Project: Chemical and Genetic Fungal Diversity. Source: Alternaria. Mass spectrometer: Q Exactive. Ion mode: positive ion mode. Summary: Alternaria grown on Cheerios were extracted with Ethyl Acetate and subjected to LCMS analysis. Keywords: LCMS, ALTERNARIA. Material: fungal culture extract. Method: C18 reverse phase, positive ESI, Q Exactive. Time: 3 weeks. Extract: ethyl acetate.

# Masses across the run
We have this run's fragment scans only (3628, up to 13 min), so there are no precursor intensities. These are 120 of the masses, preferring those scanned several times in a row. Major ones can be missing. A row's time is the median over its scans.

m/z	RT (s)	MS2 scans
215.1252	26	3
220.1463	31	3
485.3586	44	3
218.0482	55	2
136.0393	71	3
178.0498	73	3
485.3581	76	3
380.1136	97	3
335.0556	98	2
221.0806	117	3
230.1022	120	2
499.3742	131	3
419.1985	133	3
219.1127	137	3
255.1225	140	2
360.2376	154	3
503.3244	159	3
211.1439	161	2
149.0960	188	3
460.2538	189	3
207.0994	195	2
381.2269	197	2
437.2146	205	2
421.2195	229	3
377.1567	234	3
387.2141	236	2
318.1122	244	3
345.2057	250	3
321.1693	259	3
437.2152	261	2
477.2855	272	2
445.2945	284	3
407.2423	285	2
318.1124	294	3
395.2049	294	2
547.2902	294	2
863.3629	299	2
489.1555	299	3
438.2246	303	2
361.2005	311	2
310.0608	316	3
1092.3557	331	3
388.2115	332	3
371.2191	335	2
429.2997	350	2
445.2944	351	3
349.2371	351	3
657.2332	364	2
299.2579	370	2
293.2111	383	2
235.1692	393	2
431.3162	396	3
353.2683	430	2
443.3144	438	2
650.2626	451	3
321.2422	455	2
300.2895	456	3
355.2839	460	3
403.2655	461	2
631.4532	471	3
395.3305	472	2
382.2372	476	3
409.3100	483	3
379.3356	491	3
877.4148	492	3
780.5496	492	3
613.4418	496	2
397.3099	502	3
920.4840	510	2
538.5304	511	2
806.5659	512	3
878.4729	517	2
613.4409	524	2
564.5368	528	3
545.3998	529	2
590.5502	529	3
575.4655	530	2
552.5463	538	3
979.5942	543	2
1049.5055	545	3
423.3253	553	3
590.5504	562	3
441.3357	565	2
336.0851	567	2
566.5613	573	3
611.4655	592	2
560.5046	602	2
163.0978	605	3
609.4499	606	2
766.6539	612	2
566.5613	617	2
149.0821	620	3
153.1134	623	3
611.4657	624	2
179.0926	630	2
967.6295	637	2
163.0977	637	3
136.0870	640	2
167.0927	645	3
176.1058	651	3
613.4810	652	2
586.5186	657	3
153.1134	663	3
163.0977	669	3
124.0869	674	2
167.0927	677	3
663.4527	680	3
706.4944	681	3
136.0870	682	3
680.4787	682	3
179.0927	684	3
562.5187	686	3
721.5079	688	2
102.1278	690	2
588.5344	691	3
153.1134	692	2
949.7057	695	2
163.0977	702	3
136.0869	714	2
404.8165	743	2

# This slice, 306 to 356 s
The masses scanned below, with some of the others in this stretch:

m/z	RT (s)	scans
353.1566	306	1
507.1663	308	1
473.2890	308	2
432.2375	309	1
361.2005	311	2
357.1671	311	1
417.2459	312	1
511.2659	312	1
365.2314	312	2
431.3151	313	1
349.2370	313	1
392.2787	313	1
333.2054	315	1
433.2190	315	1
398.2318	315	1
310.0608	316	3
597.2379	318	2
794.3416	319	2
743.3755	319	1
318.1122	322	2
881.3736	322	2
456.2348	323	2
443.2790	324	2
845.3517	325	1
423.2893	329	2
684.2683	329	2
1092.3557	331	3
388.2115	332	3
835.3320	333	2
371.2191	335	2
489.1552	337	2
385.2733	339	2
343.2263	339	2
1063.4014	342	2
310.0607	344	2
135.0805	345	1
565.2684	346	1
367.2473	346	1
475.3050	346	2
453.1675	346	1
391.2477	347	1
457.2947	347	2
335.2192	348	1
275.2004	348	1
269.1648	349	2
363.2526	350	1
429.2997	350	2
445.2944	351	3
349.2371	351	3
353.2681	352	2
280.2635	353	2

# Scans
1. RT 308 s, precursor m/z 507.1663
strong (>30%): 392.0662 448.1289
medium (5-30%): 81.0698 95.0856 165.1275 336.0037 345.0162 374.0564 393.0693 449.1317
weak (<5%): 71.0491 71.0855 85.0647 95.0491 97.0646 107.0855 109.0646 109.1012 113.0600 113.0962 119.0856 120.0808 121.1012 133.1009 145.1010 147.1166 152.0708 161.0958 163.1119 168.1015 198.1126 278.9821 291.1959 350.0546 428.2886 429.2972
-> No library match. Formula: undetermined. Low-mass fragments fit 165.1275 C11H17O+, 95.0856 C7H11+, 81.0698 C6H9+.

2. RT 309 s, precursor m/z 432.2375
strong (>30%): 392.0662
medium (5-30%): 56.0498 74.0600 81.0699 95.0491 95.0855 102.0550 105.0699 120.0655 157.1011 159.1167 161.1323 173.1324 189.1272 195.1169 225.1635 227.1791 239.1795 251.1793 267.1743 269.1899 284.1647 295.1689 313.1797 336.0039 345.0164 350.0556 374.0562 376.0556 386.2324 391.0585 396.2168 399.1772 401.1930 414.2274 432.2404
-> Best ion formula, uncertain: C24H34NO6+.
Annotated peaks: 56.0498: C3H6N+; 74.0600: C3H8NO+; 81.0699: C6H9+; 95.0491: C6H7O+; 95.0855: C7H11+; 102.0550: C4H8NO2+; 105.0699: C8H9+; 120.0655: C4H10NO3+; 157.1011: C12H13+; 159.1167: C12H15+; 161.1323: C12H17+; 173.1324: C13H17+; 189.1272: C13H17O+; 195.1169: C15H15+; 225.1635: C17H21+; 227.1791: C17H23+; 239.1795: C18H23+; 251.1793: C19H23+; 267.1743: C19H23O+; 269.1899: C19H25O+; 284.1647: C18H22NO2+; 295.1689: C20H23O2+; 313.1797: C20H25O3+; 386.2324: C23H32NO4+; 396.2168: C24H30NO4+; 414.2274: C24H32NO5+; 432.2404: precursor

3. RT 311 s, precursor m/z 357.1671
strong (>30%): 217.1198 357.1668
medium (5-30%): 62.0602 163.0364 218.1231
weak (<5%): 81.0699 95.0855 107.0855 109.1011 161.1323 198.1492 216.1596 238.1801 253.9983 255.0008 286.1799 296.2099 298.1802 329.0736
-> C19H26NaO5+; most likely C19H26O5 as [M+Na]+. No structure assigned.
Annotated peaks: 163.0364: C7H8NaO3+; 217.1198: C12H18NaO2+; 357.1668: precursor

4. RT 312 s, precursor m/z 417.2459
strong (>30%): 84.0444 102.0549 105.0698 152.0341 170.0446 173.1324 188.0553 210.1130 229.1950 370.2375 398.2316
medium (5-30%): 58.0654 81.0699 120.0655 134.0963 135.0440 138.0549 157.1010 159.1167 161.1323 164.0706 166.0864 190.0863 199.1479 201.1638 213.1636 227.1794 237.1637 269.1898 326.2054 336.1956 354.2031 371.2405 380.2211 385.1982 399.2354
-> Best ion formula, uncertain: C24H34NO5+. What was isolated is the M+1 isotope of that ion.

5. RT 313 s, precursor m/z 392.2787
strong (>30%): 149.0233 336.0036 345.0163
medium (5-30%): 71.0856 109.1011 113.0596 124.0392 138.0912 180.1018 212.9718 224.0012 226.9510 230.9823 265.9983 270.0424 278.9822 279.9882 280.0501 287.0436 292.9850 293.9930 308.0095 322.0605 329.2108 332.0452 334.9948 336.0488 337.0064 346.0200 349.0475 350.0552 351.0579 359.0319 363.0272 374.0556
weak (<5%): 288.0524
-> The ion is C23H38NO4+. A better scan would help confirm this.

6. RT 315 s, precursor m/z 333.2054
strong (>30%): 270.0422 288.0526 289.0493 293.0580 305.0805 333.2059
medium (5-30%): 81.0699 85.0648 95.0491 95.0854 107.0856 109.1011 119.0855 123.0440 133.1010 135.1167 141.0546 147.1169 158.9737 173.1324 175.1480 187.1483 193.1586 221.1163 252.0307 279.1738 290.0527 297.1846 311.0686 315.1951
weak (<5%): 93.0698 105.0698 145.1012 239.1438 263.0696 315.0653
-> C20H29O4+; most likely C20H28O4 as [M+H]+. No structure assigned. Some main peaks are unassigned, so the spectrum may be mixed.

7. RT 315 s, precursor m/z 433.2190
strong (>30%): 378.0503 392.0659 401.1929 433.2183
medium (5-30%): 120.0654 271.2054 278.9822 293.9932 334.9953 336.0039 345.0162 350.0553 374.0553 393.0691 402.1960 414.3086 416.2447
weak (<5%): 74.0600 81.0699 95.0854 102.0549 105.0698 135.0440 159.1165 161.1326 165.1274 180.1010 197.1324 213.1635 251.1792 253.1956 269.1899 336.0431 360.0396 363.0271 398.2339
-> Best ion formula, uncertain: C22H34NaO7+. Some main peaks are unassigned, so the spectrum may be mixed.

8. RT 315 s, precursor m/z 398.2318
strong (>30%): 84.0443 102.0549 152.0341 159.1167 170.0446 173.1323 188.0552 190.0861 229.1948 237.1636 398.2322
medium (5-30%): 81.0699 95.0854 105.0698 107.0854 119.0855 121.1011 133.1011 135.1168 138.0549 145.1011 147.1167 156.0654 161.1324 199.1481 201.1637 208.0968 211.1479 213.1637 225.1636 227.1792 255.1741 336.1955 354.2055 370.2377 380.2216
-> C24H32NO4+; most likely C24H31NO4 as [M+H]+. No structure assigned. Class: Pyrrolines.
Annotated peaks: 81.0699: C6H9+; 84.0443: C4H6NO+; 95.0854: C7H11+; 102.0549: C4H8NO2+; 105.0698: C8H9+; 107.0854: C8H11+; 119.0855: C9H11+; 133.1011: C10H13+; 135.1168: C10H15+; 138.0549: C7H8NO2+; 145.1011: C11H13+; 147.1167: C11H15+; 152.0341: C7H6NO3+; 156.0654: C7H10NO3+; 159.1167: C12H15+; 161.1324: C12H17+; 170.0446: C7H8NO4+; 173.1323: C13H17+; 190.0861: C11H12NO2+; 199.1481: C15H19+; 201.1637: C15H21+; 208.0968: C11H14NO3+; 211.1479: C16H19+; 213.1637: C16H21+; 225.1636: C17H21+; 227.1792: C17H23+; 229.1948: C17H25+; 237.1636: C18H21+; 255.1741: C18H23O+; 336.1955: C22H26NO2+; 354.2055: C22H28NO3+; 370.2377: C23H32NO3+; 380.2216: C24H30NO3+; 398.2322: precursor
Structure candidates for C24H31NO4 [M+H]+, most likely first: Altercrasin E, CC=CC1C=C2C=CC3CC(C)CCC3C2(C)C(=O)C12C(=O)NC(C(C)O)C2=O, p=15%; CC=CC=CC1C=CC2CC(C)C=CC2C1(C)C(O)=C1C(=O)NC(C(C)O)C1=O (in silico), p=10%; something else, p=75%

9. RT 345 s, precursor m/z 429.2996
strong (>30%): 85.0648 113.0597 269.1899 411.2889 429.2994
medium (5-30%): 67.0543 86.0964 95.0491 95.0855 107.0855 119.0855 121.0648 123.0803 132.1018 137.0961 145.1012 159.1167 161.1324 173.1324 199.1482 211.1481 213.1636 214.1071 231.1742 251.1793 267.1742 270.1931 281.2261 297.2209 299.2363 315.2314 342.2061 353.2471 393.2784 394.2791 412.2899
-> The ion is C27H41O4+. Class: Steroids and steroid derivatives.
Annotated peaks: 67.0543: C5H7+; 85.0648: C5H9O+; 95.0491: C6H7O+; 95.0855: C7H11+; 107.0855: C8H11+; 113.0597: C6H9O2+; 119.0855: C9H11+; 121.0648: C8H9O+; 123.0803: C8H11O+; 137.0961: C9H13O+; 145.1012: C11H13+; 159.1167: C12H15+; 161.1324: C12H17+; 173.1324: C13H17+; 199.1482: C15H19+; 211.1481: C16H19+; 213.1636: C16H21+; 231.1742: C16H23O+; 251.1793: C19H23+; 267.1742: C19H23O+; 269.1899: C19H25O+; 281.2261: C21H29+; 297.2209: C21H29O+; 299.2363: C21H31O+; 315.2314: C21H31O2+; 353.2471: C24H33O2+; 393.2784: C27H37O2+; 411.2889: C27H39O3+; 429.2994: precursor

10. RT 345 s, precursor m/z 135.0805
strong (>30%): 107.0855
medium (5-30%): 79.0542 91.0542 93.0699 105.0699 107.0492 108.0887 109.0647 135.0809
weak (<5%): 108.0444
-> C9H11O+; most likely C9H10O as [M+H]+. No structure assigned. Class: Benzene and substituted derivatives.
Annotated peaks: 79.0542: C6H7+; 91.0542: C7H7+; 93.0699: C7H9+; 105.0699: C8H9+; 107.0492: C7H7O+; 107.0855: C8H11+; 109.0647: C7H9O+; 135.0809: precursor
Structure candidates for C9H10O [M+H]+, most likely first: 3,4-Dimethylbenzaldehyde, Cc1ccc(C=O)cc1C, p=15%; 2,4-Dimethylbenzaldehyde, Cc1ccc(C=O)c(C)c1, p=7%; 3,5-Dimethylbenzaldehyde, Cc1cc(C)cc(C=O)c1, p=4%; something else, p=74%

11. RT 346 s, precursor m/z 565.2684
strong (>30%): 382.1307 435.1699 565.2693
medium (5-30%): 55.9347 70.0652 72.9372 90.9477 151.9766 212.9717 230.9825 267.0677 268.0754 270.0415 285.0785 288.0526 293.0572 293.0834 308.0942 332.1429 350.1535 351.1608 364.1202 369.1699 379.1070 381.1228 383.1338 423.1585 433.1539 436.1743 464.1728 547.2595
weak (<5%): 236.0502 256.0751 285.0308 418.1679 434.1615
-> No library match. Ranked ion formulas (unconfirmed): C35H37N2O5+ 0.66; C27H41N4O7S+ 0.12. If right, neutral C35H36N2O5, [M+H]+. Under C35H37N2O5+: fragments: 547.2595 C35H35N2O4+, 435.1699 C28H23N2O3+, 433.1539 C28H21N2O3+, 423.1585 C28H23O4+, 381.1228 C24H17N2O3+, 379.1070 C24H15N2O3+, 369.1699 C22H25O5+, 350.1535 C25H20NO+, 332.1429 C25H18N+, 268.0754 C19H10NO+, 256.0751 C18H10NO+, 70.0652 C4H8N+.

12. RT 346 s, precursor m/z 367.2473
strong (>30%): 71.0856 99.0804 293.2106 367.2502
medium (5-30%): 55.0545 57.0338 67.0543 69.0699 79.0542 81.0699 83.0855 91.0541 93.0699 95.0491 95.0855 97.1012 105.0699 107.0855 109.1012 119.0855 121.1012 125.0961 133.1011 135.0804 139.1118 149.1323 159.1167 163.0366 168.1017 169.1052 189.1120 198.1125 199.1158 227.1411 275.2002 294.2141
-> The ion is C21H35O5+.
Annotated peaks: 55.0545: C4H7+; 57.0338: C3H5O+; 67.0543: C5H7+; 69.0699: C5H9+; 71.0856: C5H11+; 79.0542: C6H7+; 81.0699: C6H9+; 83.0855: C6H11+; 91.0541: C7H7+; 93.0699: C7H9+; 95.0491: C6H7O+; 95.0855: C7H11+; 97.1012: C7H13+; 99.0804: C6H11O+; 105.0699: C8H9+; 107.0855: C8H11+; 109.1012: C8H13+; 119.0855: C9H11+; 125.0961: C8H13O+; 133.1011: C10H13+; 135.0804: C9H11O+; 139.1118: C9H15O+; 149.1323: C11H17+; 159.1167: C12H15+; 189.1120: C9H17O4+; 275.2002: C18H27O2+; 293.2106: C18H29O3+; 367.2502: precursor

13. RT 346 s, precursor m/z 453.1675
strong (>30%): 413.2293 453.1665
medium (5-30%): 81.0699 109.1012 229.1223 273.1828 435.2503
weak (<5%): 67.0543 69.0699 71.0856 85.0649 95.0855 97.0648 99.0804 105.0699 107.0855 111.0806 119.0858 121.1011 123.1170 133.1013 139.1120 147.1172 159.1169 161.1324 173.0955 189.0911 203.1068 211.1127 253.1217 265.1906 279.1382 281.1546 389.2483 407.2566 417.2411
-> Best ion formula, uncertain: C24H30KO6+. A better scan would help confirm this.

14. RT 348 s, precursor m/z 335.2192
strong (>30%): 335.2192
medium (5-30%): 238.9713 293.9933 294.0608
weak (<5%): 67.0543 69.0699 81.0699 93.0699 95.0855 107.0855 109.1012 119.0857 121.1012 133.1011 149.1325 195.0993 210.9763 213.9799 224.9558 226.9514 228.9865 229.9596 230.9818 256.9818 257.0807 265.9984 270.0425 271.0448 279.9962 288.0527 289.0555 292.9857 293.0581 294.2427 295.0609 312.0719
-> C18H32NaO4+; most likely C18H32O4 as [M+Na]+. No structure assigned.

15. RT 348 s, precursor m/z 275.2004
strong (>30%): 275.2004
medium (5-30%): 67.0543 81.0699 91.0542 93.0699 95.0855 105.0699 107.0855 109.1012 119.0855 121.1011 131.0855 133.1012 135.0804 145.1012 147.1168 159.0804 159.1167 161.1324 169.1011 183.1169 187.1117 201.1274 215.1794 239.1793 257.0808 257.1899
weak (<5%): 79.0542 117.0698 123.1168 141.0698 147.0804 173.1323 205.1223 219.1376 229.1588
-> The ion is C18H27O2+.
Annotated peaks: 67.0543: C5H7+; 79.0542: C6H7+; 81.0699: C6H9+; 91.0542: C7H7+; 93.0699: C7H9+; 95.0855: C7H11+; 105.0699: C8H9+; 107.0855: C8H11+; 109.1012: C8H13+; 117.0698: C9H9+; 119.0855: C9H11+; 123.1168: C9H15+; 131.0855: C10H11+; 133.1012: C10H13+; 135.0804: C9H11O+; 141.0698: C11H9+; 145.1012: C11H13+; 147.0804: C10H11O+; 147.1168: C11H15+; 159.0804: C11H11O+; 159.1167: C12H15+; 161.1324: C12H17+; 173.1323: C13H17+; 187.1117: C13H15O+; 201.1274: C14H17O+; 205.1223: C13H17O2+; 215.1794: C16H23+; 219.1376: C14H19O2+; 229.1588: C16H21O+; 239.1793: C18H23+; 257.1899: C18H25O+; 275.2004: precursor

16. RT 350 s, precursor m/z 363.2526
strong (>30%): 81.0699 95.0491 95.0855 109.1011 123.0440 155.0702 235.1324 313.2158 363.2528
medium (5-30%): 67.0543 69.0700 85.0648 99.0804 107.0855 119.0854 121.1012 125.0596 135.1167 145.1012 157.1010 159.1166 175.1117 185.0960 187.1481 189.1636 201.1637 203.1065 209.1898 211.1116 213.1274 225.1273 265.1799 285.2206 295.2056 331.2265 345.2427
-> The ion is C22H35O4+. Class: Prenol lipids.
Annotated peaks: 67.0543: C5H7+; 69.0700: C5H9+; 81.0699: C6H9+; 85.0648: C5H9O+; 95.0491: C6H7O+; 95.0855: C7H11+; 99.0804: C6H11O+; 107.0855: C8H11+; 109.1011: C8H13+; 119.0854: C9H11+; 123.0440: C7H7O2+; 125.0596: C7H9O2+; 135.1167: C10H15+; 145.1012: C11H13+; 155.0702: C8H11O3+; 157.1010: C12H13+; 159.1166: C12H15+; 175.1117: C12H15O+; 185.0960: C13H13O+; 187.1481: C14H19+; 189.1636: C14H21+; 201.1637: C15H21+; 203.1065: C13H15O2+; 209.1898: C14H25O+; 235.1324: C14H19O3+; 265.1799: C16H25O3+; 285.2206: C20H29O+; 295.2056: C21H27O+; 313.2158: C21H29O2+; 331.2265: C21H31O3+; 345.2427: C22H33O3+; 363.2528: precursor

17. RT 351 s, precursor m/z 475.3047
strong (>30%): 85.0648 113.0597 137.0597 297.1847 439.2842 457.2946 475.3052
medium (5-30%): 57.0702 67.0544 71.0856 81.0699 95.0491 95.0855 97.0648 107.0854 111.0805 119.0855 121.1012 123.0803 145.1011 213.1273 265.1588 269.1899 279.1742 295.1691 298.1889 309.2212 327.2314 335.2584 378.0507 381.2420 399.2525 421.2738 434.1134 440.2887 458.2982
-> The ion is C28H43O6+.
Annotated peaks: 57.0702: C4H9+; 67.0544: C5H7+; 71.0856: C5H11+; 81.0699: C6H9+; 85.0648: C5H9O+; 95.0491: C6H7O+; 95.0855: C7H11+; 97.0648: C6H9O+; 107.0854: C8H11+; 111.0805: C7H11O+; 113.0597: C6H9O2+; 119.0855: C9H11+; 123.0803: C8H11O+; 137.0597: C8H9O2+; 145.1011: C11H13+; 213.1273: C15H17O+; 269.1899: C19H25O+; 297.1847: C20H25O2+; 309.2212: C22H29O+; 327.2314: C22H31O2+; 335.2584: C21H35O3+; 381.2420: C25H33O3+; 399.2525: C25H35O4+; 421.2738: C28H37O3+; 439.2842: C28H39O4+; 457.2946: C28H41O5+; 475.3052: precursor

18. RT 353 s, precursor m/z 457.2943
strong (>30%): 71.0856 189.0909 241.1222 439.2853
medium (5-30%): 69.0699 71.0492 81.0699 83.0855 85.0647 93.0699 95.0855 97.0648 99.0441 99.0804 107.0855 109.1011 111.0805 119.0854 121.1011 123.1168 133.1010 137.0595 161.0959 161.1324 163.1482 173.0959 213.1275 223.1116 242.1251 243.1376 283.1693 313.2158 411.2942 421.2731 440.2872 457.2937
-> The ion is C28H41O5+.
Annotated peaks: 69.0699: C5H9+; 71.0492: C4H7O+; 71.0856: C5H11+; 81.0699: C6H9+; 83.0855: C6H11+; 85.0647: C5H9O+; 93.0699: C7H9+; 95.0855: C7H11+; 97.0648: C6H9O+; 99.0441: C5H7O2+; 99.0804: C6H11O+; 107.0855: C8H11+; 109.1011: C8H13+; 111.0805: C7H11O+; 119.0854: C9H11+; 123.1168: C9H15+; 133.1010: C10H13+; 137.0595: C8H9O2+; 161.0959: C11H13O+; 161.1324: C12H17+; 163.1482: C12H19+; 173.0959: C12H13O+; 189.0909: C12H13O2+; 213.1275: C15H17O+; 223.1116: C16H15O+; 241.1222: C16H17O2+; 243.1376: C16H19O2+; 283.1693: C19H23O2+; 313.2158: C21H29O2+; 421.2731: C28H37O3+; 439.2853: C28H39O4+; 457.2937: precursor

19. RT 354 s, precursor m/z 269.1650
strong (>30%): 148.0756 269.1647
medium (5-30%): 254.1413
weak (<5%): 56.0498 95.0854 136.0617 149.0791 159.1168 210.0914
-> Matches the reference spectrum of Michler`s ketone. Formula C17H20N2O, ion [M+H]+, structure CN(C)c1ccc(C(=O)c2ccc(N(C)C)cc2)cc1. (Benzenoids / Benzene and substituted derivatives).
Annotated peaks: 148.0756: C9H10NO+ from *C(=O)c1ccc(N(C)C)cc1; 210.0914: C14H12NO+; 254.1413: C16H18N2O+•; 269.1647: precursor

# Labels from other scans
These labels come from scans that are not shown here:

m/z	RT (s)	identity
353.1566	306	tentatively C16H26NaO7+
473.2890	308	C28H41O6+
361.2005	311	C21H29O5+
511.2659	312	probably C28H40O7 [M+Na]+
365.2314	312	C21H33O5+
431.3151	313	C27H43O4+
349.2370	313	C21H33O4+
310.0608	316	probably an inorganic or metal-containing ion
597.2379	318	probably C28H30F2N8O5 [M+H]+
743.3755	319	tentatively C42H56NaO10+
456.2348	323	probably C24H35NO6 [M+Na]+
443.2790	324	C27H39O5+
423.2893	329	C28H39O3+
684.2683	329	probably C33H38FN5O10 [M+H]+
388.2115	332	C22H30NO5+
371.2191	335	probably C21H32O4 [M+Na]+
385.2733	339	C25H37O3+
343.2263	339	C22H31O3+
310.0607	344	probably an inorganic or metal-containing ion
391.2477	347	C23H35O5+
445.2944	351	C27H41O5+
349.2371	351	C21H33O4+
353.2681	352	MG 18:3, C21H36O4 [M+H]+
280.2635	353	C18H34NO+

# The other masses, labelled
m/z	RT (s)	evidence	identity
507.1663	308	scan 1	not assigned
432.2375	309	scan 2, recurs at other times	tentatively C24H34NO6+ (perhaps background, or a peak's tail)
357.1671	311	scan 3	probably C19H26O5 [M+Na]+
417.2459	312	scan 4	perhaps an isotope peak of C24H34NO5+
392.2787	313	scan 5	probably C23H38NO4+
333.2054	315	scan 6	probably C20H28O4 [M+H]+ (the spectrum may be mixed)
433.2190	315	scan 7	tentatively C22H34NaO7+ (the spectrum may be mixed)
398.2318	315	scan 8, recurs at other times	probably C24H31NO4 [M+H]+ (perhaps background, or a peak's tail)
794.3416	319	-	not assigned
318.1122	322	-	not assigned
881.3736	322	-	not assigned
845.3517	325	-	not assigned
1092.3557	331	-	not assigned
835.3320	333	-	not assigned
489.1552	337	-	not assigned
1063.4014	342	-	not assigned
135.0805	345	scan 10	probably C9H10O [M+H]+
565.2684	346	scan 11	not assigned
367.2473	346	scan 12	C21H35O5+
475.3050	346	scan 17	C28H43O6+
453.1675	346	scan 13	tentatively C24H30KO6+
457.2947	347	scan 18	C28H41O5+
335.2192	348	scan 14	probably C18H32O4 [M+Na]+
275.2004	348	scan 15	C18H27O2+
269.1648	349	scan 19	putatively Michler`s ketone, C17H20N2O [M+H]+, usually a lab contaminant
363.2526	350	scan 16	C22H35O4+
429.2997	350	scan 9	C27H41O4+